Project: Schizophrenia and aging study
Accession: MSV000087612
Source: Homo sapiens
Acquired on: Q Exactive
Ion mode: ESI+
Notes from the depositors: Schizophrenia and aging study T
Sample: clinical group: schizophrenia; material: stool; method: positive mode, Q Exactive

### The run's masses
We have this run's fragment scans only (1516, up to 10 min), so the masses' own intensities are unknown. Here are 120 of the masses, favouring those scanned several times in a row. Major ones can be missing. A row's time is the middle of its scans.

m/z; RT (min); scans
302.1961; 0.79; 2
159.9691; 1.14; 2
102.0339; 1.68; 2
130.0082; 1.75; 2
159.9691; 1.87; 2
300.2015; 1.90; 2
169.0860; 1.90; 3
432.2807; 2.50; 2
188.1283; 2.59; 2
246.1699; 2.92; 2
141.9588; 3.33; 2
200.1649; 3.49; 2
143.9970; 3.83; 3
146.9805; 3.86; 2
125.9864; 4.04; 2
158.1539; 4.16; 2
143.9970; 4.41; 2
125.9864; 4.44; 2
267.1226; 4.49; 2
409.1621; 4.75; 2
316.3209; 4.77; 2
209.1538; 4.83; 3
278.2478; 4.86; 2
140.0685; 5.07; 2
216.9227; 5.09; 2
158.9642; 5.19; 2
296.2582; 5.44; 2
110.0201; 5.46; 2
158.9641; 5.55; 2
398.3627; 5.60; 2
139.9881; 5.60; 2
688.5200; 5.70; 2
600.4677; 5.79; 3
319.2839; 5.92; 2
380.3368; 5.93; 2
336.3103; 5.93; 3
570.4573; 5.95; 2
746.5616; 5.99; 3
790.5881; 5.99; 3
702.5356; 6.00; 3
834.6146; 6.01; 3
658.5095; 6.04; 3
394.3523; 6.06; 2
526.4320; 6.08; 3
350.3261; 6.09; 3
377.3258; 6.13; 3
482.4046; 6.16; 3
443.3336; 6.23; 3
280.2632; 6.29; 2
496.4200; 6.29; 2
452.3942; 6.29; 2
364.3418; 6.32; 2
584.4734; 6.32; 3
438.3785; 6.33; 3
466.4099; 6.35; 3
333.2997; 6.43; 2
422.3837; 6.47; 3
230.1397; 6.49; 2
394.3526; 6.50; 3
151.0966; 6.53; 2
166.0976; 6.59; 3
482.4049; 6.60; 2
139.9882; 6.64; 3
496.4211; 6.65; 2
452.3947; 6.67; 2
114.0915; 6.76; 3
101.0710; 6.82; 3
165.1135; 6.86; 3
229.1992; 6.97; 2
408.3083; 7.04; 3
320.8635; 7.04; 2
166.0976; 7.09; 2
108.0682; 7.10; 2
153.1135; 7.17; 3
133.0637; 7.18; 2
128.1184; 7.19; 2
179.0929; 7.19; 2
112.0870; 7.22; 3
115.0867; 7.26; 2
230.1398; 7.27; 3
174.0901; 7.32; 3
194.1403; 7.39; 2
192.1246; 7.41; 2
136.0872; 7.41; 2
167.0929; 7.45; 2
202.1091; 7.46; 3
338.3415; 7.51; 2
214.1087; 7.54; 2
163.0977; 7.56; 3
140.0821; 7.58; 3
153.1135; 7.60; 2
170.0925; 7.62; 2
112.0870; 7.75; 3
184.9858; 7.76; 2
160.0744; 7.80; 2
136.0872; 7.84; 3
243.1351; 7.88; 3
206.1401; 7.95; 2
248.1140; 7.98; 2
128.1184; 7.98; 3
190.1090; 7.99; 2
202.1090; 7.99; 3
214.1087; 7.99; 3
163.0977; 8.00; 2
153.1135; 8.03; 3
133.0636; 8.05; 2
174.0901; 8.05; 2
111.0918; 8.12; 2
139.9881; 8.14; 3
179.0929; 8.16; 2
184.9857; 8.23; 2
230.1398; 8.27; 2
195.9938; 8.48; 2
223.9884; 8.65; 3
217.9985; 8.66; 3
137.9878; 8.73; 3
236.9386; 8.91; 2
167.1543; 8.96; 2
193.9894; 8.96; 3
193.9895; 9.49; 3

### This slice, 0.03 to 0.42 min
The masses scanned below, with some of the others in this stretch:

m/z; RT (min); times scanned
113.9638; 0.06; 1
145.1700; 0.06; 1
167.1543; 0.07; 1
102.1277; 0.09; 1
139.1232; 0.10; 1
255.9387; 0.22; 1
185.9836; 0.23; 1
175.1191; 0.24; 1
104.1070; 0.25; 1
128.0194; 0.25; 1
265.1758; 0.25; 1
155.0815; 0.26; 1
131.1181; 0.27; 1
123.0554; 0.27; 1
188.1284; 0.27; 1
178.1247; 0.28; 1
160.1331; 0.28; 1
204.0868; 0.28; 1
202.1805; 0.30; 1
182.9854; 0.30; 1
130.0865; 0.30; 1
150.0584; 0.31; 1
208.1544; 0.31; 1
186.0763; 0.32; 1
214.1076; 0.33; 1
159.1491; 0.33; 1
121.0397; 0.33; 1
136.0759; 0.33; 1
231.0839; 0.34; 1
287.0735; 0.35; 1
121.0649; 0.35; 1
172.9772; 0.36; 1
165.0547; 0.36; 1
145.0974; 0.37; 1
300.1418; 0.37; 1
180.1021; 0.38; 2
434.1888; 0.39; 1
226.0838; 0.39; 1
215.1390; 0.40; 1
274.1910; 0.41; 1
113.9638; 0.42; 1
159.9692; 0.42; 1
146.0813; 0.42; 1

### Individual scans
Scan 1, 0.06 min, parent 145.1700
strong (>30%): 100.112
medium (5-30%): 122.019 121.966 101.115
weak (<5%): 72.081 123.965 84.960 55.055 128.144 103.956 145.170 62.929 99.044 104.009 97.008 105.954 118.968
Ion C8H21N2+, likely [M+H]+ of C8H20N2; structure open. Likely class: Organonitrogen compounds.
Peaks: m/z 72.081 C4H10N+ loss of C4H11N; m/z 100.112 C6H14N+ loss of C2H7N; m/z 145.170 C8H21N2+ precursor

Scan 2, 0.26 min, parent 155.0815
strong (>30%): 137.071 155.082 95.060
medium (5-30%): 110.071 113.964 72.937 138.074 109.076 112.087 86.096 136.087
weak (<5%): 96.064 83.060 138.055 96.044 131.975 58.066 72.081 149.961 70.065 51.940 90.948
Ion C7H11N2O2+, likely [M+H]+ of C7H10N2O2; structure open.
Possible structures for C7H10N2O2 [M+H]+ (probability): 3-(1-methylimidazol-4-yl)propanoic acid, Cn1cnc(CCC(=O)O)c1, p=13%; not listed, p=87%
Peaks: m/z 83.060 C4H7N2+ loss of C3H4O2; m/z 95.060 C5H7N2+ loss of C2H4O2; m/z 109.076 C6H9N2+ loss of CH2O2; m/z 137.071 C7H9N2O+ loss of H2O; m/z 155.082 C7H11N2O2+ precursor

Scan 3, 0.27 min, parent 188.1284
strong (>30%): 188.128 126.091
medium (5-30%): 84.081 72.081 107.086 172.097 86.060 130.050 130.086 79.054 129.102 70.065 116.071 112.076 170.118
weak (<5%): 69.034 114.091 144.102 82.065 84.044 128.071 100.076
Ion formula probably C9H18NO3+.
Peaks: m/z 69.034 C4H5O+; m/z 70.065 C4H8N+; m/z 72.081 C4H10N+; m/z 79.054 C6H7+; m/z 82.065 C5H8N+; m/z 84.044 C4H6NO+; m/z 84.081 C5H10N+; m/z 86.060 C4H8NO+; m/z 100.076 C5H10NO+ loss of C4H8O2; m/z 107.086 C8H11+; m/z 112.076 C6H10NO+ loss of C3H8O2; m/z 114.091 C6H12NO+ loss of C3H6O2; m/z 116.071 C5H10NO2+ loss of C4H8O; m/z 126.091 C7H12NO+ loss of C2H6O2; m/z 128.071 C6H10NO2+ loss of C3H8O; m/z 130.050 C5H8NO3+ loss of C4H10; m/z 130.086 C6H12NO2+ loss of C3H6O; m/z 144.102 C7H14NO2+ loss of C2H4O; m/z 170.118 C9H16NO2+ loss of H2O; m/z 172.097 C8H14NO3+ loss of CH4; m/z 188.128 C9H18NO3+ precursor

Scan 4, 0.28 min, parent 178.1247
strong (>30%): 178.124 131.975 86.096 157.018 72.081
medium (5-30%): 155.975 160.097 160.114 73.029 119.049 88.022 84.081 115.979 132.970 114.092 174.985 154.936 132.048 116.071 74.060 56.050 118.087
Losses from the precursor: H2O to 160.114. Fragments with one fitting formula: 86.096 C5H12N+, 74.060 C3H8NO+, 72.081 C4H10N+, 56.050 C3H6N+. Commonly read as 86.096 (leucine or isoleucine immonium), though other structures fit. No confident formula. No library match.

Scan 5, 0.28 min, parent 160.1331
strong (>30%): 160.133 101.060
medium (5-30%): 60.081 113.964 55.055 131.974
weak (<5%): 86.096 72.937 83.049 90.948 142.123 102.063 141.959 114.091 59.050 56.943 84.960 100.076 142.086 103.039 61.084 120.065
The ion is C8H18NO2+.
Peaks: m/z 55.055 C4H7+; m/z 59.050 C3H7O+; m/z 60.081 C3H10N+; m/z 83.049 C5H7O+; m/z 86.096 C5H12N+ loss of C3H6O2; m/z 101.060 C5H9O2+ loss of C3H9N; m/z 114.091 C6H12NO+ loss of C2H6O; m/z 142.123 C8H16NO+ loss of H2O; m/z 160.133 C8H18NO2+ precursor

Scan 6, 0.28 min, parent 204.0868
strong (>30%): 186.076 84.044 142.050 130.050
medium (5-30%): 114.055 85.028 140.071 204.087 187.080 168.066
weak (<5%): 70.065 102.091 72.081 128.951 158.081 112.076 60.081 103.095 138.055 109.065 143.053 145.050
Ion C8H14NO5+, likely [M+H]+ of C8H13NO5; structure open. Likely class: Carboxylic acids and derivatives.
Peaks: m/z 70.065 C4H8N+; m/z 84.044 C4H6NO+; m/z 85.028 C4H5O2+; m/z 114.055 C5H8NO2+ loss of C3H6O3; m/z 130.050 C5H8NO3+ loss of C3H6O2; m/z 140.071 C7H10NO2+ loss of CH2O2 + H2O; m/z 142.050 C6H8NO3+ loss of C2H6O2; m/z 168.066 C8H10NO3+ loss of 2 H2O; m/z 186.076 C8H12NO4+ loss of H2O; m/z 204.087 C8H14NO5+ precursor

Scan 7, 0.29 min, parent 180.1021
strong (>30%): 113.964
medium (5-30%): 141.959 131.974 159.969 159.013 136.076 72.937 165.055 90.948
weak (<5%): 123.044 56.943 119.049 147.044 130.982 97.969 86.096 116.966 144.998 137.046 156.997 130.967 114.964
Reads as inorganic or metal-containing ion.

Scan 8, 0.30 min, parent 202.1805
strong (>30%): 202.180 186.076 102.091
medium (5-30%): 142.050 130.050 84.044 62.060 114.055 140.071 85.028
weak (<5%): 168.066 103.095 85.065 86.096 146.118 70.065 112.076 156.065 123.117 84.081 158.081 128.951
The ion is C11H24NO2+.

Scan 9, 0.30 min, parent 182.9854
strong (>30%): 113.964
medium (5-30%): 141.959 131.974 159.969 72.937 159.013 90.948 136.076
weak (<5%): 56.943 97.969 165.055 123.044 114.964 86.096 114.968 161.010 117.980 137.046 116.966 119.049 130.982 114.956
Reads as inorganic or metal-containing ion.

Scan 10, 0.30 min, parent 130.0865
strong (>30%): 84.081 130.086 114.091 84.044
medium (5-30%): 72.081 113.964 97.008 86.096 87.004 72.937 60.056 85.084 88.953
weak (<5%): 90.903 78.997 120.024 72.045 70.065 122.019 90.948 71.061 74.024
Ion C6H12NO2+, likely [M+H]+ of C6H11NO2; structure open.
Peaks: m/z 72.081 C4H10N+ loss of C2H2O2; m/z 84.044 C4H6NO+ loss of C2H6O; m/z 84.081 C5H10N+ loss of CH2O2; m/z 86.096 C5H12N+ loss of CO2; m/z 130.086 C6H12NO2+ precursor

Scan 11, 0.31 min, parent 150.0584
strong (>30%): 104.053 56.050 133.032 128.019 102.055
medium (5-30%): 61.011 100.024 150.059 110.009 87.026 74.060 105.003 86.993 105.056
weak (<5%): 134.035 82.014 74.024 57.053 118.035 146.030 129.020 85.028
Neutral formula C5H11NO2S ([M+H]+); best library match Methionine, SMILES CSCCC(N)C(=O)O. Class: Organic acids and derivatives > Carboxylic acids and derivatives.
Peaks: m/z 56.050 C3H6N+ loss of C2H6O2S; m/z 61.011 C2H5S+ loss of C3H7NO2; m/z 74.024 C2H4NO2+ loss of C3H8S; m/z 74.060 C3H8NO+ loss of C2H4OS; m/z 85.028 C4H5O2+; m/z 87.026 C4H7S+ loss of CH5NO2; m/z 102.055 C4H8NO2+ loss of CH4S; m/z 104.053 C4H10NS+ loss of CH2O2; m/z 133.032 C5H9O2S+ loss of NH3; m/z 150.059 C5H12NO2S+ precursor

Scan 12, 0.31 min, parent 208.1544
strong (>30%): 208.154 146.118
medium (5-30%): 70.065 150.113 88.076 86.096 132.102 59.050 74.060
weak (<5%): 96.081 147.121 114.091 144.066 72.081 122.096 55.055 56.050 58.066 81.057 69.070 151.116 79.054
The ion is C9H22NO4+.
Possible structures for C9H22NO4 [M]+ (probability): tris(2-hydroxyethyl)-(2-hydroxypropyl)azanium, CC(O)C[N+](CCO)(CCO)CCO, p=19%; not listed, p=81%
Peaks: m/z 59.050 C3H7O+; m/z 70.065 C4H8N+; m/z 72.081 C4H10N+; m/z 74.060 C3H8NO+; m/z 86.096 C5H12N+; m/z 88.076 C4H10NO+; m/z 96.081 C6H10N+; m/z 114.091 C6H12NO+; m/z 122.096 C8H12N+; m/z 132.102 C6H14NO2+ loss of C3H8O2; m/z 146.118 C7H16NO2+ loss of C2H6O2; m/z 150.113 C6H16NO3+ loss of C3H6O; m/z 208.154 C9H22NO4+ precursor

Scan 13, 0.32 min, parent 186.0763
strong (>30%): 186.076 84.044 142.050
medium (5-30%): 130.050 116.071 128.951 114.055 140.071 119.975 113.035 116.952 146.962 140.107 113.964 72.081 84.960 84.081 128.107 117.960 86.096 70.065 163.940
Ion formula probably C8H12NO4+.
Peaks: m/z 70.065 C4H8N+; m/z 72.081 C4H10N+; m/z 84.044 C4H6NO+; m/z 84.081 C5H10N+; m/z 86.096 C5H12N+ loss of C3O4; m/z 114.055 C5H8NO2+ loss of C3H4O2; m/z 116.071 C5H10NO2+ loss of C3H2O2; m/z 130.050 C5H8NO3+ loss of C3H4O; m/z 140.071 C7H10NO2+ loss of CH2O2; m/z 142.050 C6H8NO3+ loss of C2H4O; m/z 186.076 C8H12NO4+ precursor

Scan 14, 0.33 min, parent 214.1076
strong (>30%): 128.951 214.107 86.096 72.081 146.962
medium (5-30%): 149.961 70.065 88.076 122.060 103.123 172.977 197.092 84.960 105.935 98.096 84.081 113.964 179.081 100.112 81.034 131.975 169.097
Ion formula probably C10H16NO4+. A better scan would help confirm this.

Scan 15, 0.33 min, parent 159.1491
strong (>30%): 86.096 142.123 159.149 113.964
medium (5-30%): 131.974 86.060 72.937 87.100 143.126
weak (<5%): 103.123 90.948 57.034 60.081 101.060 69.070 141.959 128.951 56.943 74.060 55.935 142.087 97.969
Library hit: C3:0 Cadaverine; C8H18N2O; [M+H]+; CCC(=O)NCCCCCN.
Peaks: m/z 57.034 C3H5O+; m/z 69.070 C5H9+ loss of C3H10N2O; m/z 74.060 C3H8NO+ loss of C5H11N; m/z 86.060 C4H8NO+ (*CNC(=O)CC); m/z 86.096 C5H12N+ (*CCCCCN); m/z 103.123 C5H15N2+ (*NCCCCCN); m/z 142.123 C8H16NO+ loss of NH3; m/z 159.149 C8H19N2O+ precursor

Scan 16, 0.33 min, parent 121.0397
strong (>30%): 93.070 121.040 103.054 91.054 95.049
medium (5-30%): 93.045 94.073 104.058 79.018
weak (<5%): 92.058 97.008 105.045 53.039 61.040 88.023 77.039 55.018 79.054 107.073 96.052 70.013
The ion is C6H5N2O+. A better scan would help confirm this.

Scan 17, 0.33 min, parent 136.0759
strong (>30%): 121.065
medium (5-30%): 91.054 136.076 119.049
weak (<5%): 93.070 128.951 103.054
The ion is C8H10NO+.

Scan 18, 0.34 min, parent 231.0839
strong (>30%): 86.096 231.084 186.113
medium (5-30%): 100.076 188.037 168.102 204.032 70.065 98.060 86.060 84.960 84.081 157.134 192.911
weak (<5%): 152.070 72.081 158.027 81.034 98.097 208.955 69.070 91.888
Fragments with one fitting formula: 100.076 C5H10NO+, 98.060 C5H8NO+, 86.060 C4H8NO+, 84.081 C5H10N+, 70.065 C4H8N+. No confident formula. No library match.

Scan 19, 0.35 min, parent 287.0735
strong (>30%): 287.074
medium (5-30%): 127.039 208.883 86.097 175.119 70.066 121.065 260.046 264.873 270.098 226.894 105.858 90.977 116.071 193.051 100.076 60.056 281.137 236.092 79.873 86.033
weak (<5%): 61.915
Fragments with one fitting formula: 127.039 C6H7O3+, 121.065 C8H9O+, 116.071 C5H10NO2+, 100.076 C5H10NO+, 86.097 C5H12N+, 70.066 C4H8N+. Commonly read as 86.097 (leucine or isoleucine immonium), 70.066 (proline immonium), though other structures fit. No confident formula. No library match.

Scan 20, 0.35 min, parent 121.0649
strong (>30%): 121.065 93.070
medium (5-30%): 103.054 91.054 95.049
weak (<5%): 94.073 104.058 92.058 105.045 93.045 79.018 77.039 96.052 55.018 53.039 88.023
The ion is C8H9O+.
Peaks: m/z 91.054 C7H7+ loss of CH2O; m/z 93.070 C7H9+ loss of CO; m/z 95.049 C6H7O+ loss of C2H2; m/z 103.054 C8H7+ loss of H2O; m/z 121.065 C8H9O+ precursor

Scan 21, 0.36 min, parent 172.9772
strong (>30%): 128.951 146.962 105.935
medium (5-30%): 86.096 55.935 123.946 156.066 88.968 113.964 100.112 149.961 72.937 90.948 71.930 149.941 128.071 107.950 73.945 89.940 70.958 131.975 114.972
Reads as inorganic or metal-containing ion.

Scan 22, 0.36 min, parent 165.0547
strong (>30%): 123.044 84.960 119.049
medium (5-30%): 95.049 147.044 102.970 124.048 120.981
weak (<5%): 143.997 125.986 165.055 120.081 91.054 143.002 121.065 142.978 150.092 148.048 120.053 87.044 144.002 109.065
The ion is C9H9O3+.
Peaks: m/z 95.049 C6H7O+ loss of C3H2O2; m/z 119.049 C8H7O+ loss of CH2O2; m/z 123.044 C7H7O2+ loss of C2H2O; m/z 147.044 C9H7O2+ loss of H2O; m/z 165.055 C9H9O3+ precursor

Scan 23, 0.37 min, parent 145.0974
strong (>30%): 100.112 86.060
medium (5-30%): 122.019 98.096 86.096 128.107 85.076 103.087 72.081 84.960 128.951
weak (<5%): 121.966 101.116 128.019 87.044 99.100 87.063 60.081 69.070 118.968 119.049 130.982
Ion C6H13N2O2+, likely [M+H]+ of C6H12N2O2; structure open. Much of the strong signal is not assigned to this ion.

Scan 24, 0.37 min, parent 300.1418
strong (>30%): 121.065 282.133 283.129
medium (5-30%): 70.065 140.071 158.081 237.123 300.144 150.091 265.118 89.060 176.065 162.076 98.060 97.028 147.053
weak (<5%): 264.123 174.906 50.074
Ion C12H23NNaO6+, likely [M+Na]+ of C12H23NO6; structure open. This ion alone may not settle the call.
Peaks: m/z 70.065 C4H8N+; m/z 89.060 C4H9O2+; m/z 97.028 C5H5O2+; m/z 98.060 C5H8NO+; m/z 121.065 C8H9O+; m/z 140.071 C7H10NO2+; m/z 150.091 C9H12NO+; m/z 158.081 C7H12NO3+; m/z 162.076 C6H12NO4+; m/z 300.144 C12H23NNaO6+ precursor

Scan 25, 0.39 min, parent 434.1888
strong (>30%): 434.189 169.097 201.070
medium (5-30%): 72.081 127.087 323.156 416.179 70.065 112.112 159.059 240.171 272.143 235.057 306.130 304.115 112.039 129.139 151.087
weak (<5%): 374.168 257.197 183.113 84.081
Ion C17H32N5O4S2+, likely [M+H]+ of C17H31N5O4S2; structure open.
Peaks: m/z 70.065 C4H8N+; m/z 72.081 C4H10N+; m/z 84.081 C5H10N+; m/z 112.039 C5H6NO2+; m/z 112.112 C7H14N+; m/z 127.087 C6H11N2O+; m/z 129.139 C7H17N2+; m/z 151.087 C8H11N2O+; m/z 159.059 C6H11N2OS+; m/z 169.097 C8H13N2O2+; m/z 183.113 C9H15N2O2+; m/z 240.171 C12H22N3O2+; m/z 257.197 C12H25N4O2+; m/z 272.143 C12H22N3O2S+; m/z 304.115 C12H22N3O2S2+; m/z 306.130 C12H24N3O2S2+; m/z 323.156 C12H27N4O2S2+; m/z 374.168 C15H28N5O2S2+ loss of C2H4O2; m/z 416.179 C17H30N5O3S2+ loss of H2O; m/z 434.189 C17H32N5O4S2+ precursor

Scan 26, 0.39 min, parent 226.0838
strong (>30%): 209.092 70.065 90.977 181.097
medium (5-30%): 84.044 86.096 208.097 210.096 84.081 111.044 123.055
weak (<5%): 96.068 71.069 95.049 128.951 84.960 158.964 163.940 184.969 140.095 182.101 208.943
Ion formula probably C12H13NNaO2+. This ion alone may not settle the call. Much of the strong signal is not assigned to this ion.

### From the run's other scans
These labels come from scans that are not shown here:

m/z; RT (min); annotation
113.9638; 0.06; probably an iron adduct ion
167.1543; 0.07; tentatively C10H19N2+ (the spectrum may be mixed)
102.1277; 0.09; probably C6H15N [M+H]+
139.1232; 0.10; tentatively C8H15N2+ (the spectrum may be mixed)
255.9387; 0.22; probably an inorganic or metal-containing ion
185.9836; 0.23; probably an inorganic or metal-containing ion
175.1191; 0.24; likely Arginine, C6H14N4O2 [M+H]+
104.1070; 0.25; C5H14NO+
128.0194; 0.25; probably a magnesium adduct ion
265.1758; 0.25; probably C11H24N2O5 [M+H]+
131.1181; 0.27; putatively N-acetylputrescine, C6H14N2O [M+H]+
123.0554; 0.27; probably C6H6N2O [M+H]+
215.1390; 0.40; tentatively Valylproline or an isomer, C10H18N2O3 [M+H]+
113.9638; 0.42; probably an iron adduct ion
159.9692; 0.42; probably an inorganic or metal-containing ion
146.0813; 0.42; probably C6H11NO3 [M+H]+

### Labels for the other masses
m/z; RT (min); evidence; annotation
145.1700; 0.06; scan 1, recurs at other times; probably C8H20N2 [M+H]+ (perhaps background, or a peak's tail)
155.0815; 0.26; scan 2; probably C7H10N2O2 [M+H]+
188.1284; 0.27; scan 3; tentatively C9H18NO3+
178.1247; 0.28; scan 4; not assigned
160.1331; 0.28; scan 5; C8H18NO2+
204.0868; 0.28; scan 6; probably C8H13NO5 [M+H]+
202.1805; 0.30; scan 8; probably C11H24NO2+
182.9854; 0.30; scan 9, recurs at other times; probably an inorganic or metal-containing ion (perhaps background, or a peak's tail)
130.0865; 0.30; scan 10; probably C6H11NO2 [M+H]+
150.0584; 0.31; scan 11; putatively Methionine, C5H11NO2S [M+H]+
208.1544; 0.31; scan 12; C9H22NO4+
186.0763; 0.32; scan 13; tentatively C8H12NO4+
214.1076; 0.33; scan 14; tentatively C10H16NO4+
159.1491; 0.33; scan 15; putatively C3:0 Cadaverine, C8H18N2O [M+H]+
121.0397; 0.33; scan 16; probably C6H5N2O+
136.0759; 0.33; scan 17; probably C8H10NO+
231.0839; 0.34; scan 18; not assigned
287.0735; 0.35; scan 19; not assigned
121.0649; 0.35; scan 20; C8H9O+
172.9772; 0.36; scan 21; probably an inorganic or metal-containing ion
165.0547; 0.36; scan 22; C9H9O3+
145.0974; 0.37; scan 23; probably C6H12N2O2 [M+H]+ (the spectrum may be mixed)
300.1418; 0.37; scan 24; probably C12H23NO6 [M+Na]+
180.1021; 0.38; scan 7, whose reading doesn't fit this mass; not assigned
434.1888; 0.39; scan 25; probably C17H31N5O4S2 [M+H]+
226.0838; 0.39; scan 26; tentatively C12H13NNaO2+ (the spectrum may be mixed)
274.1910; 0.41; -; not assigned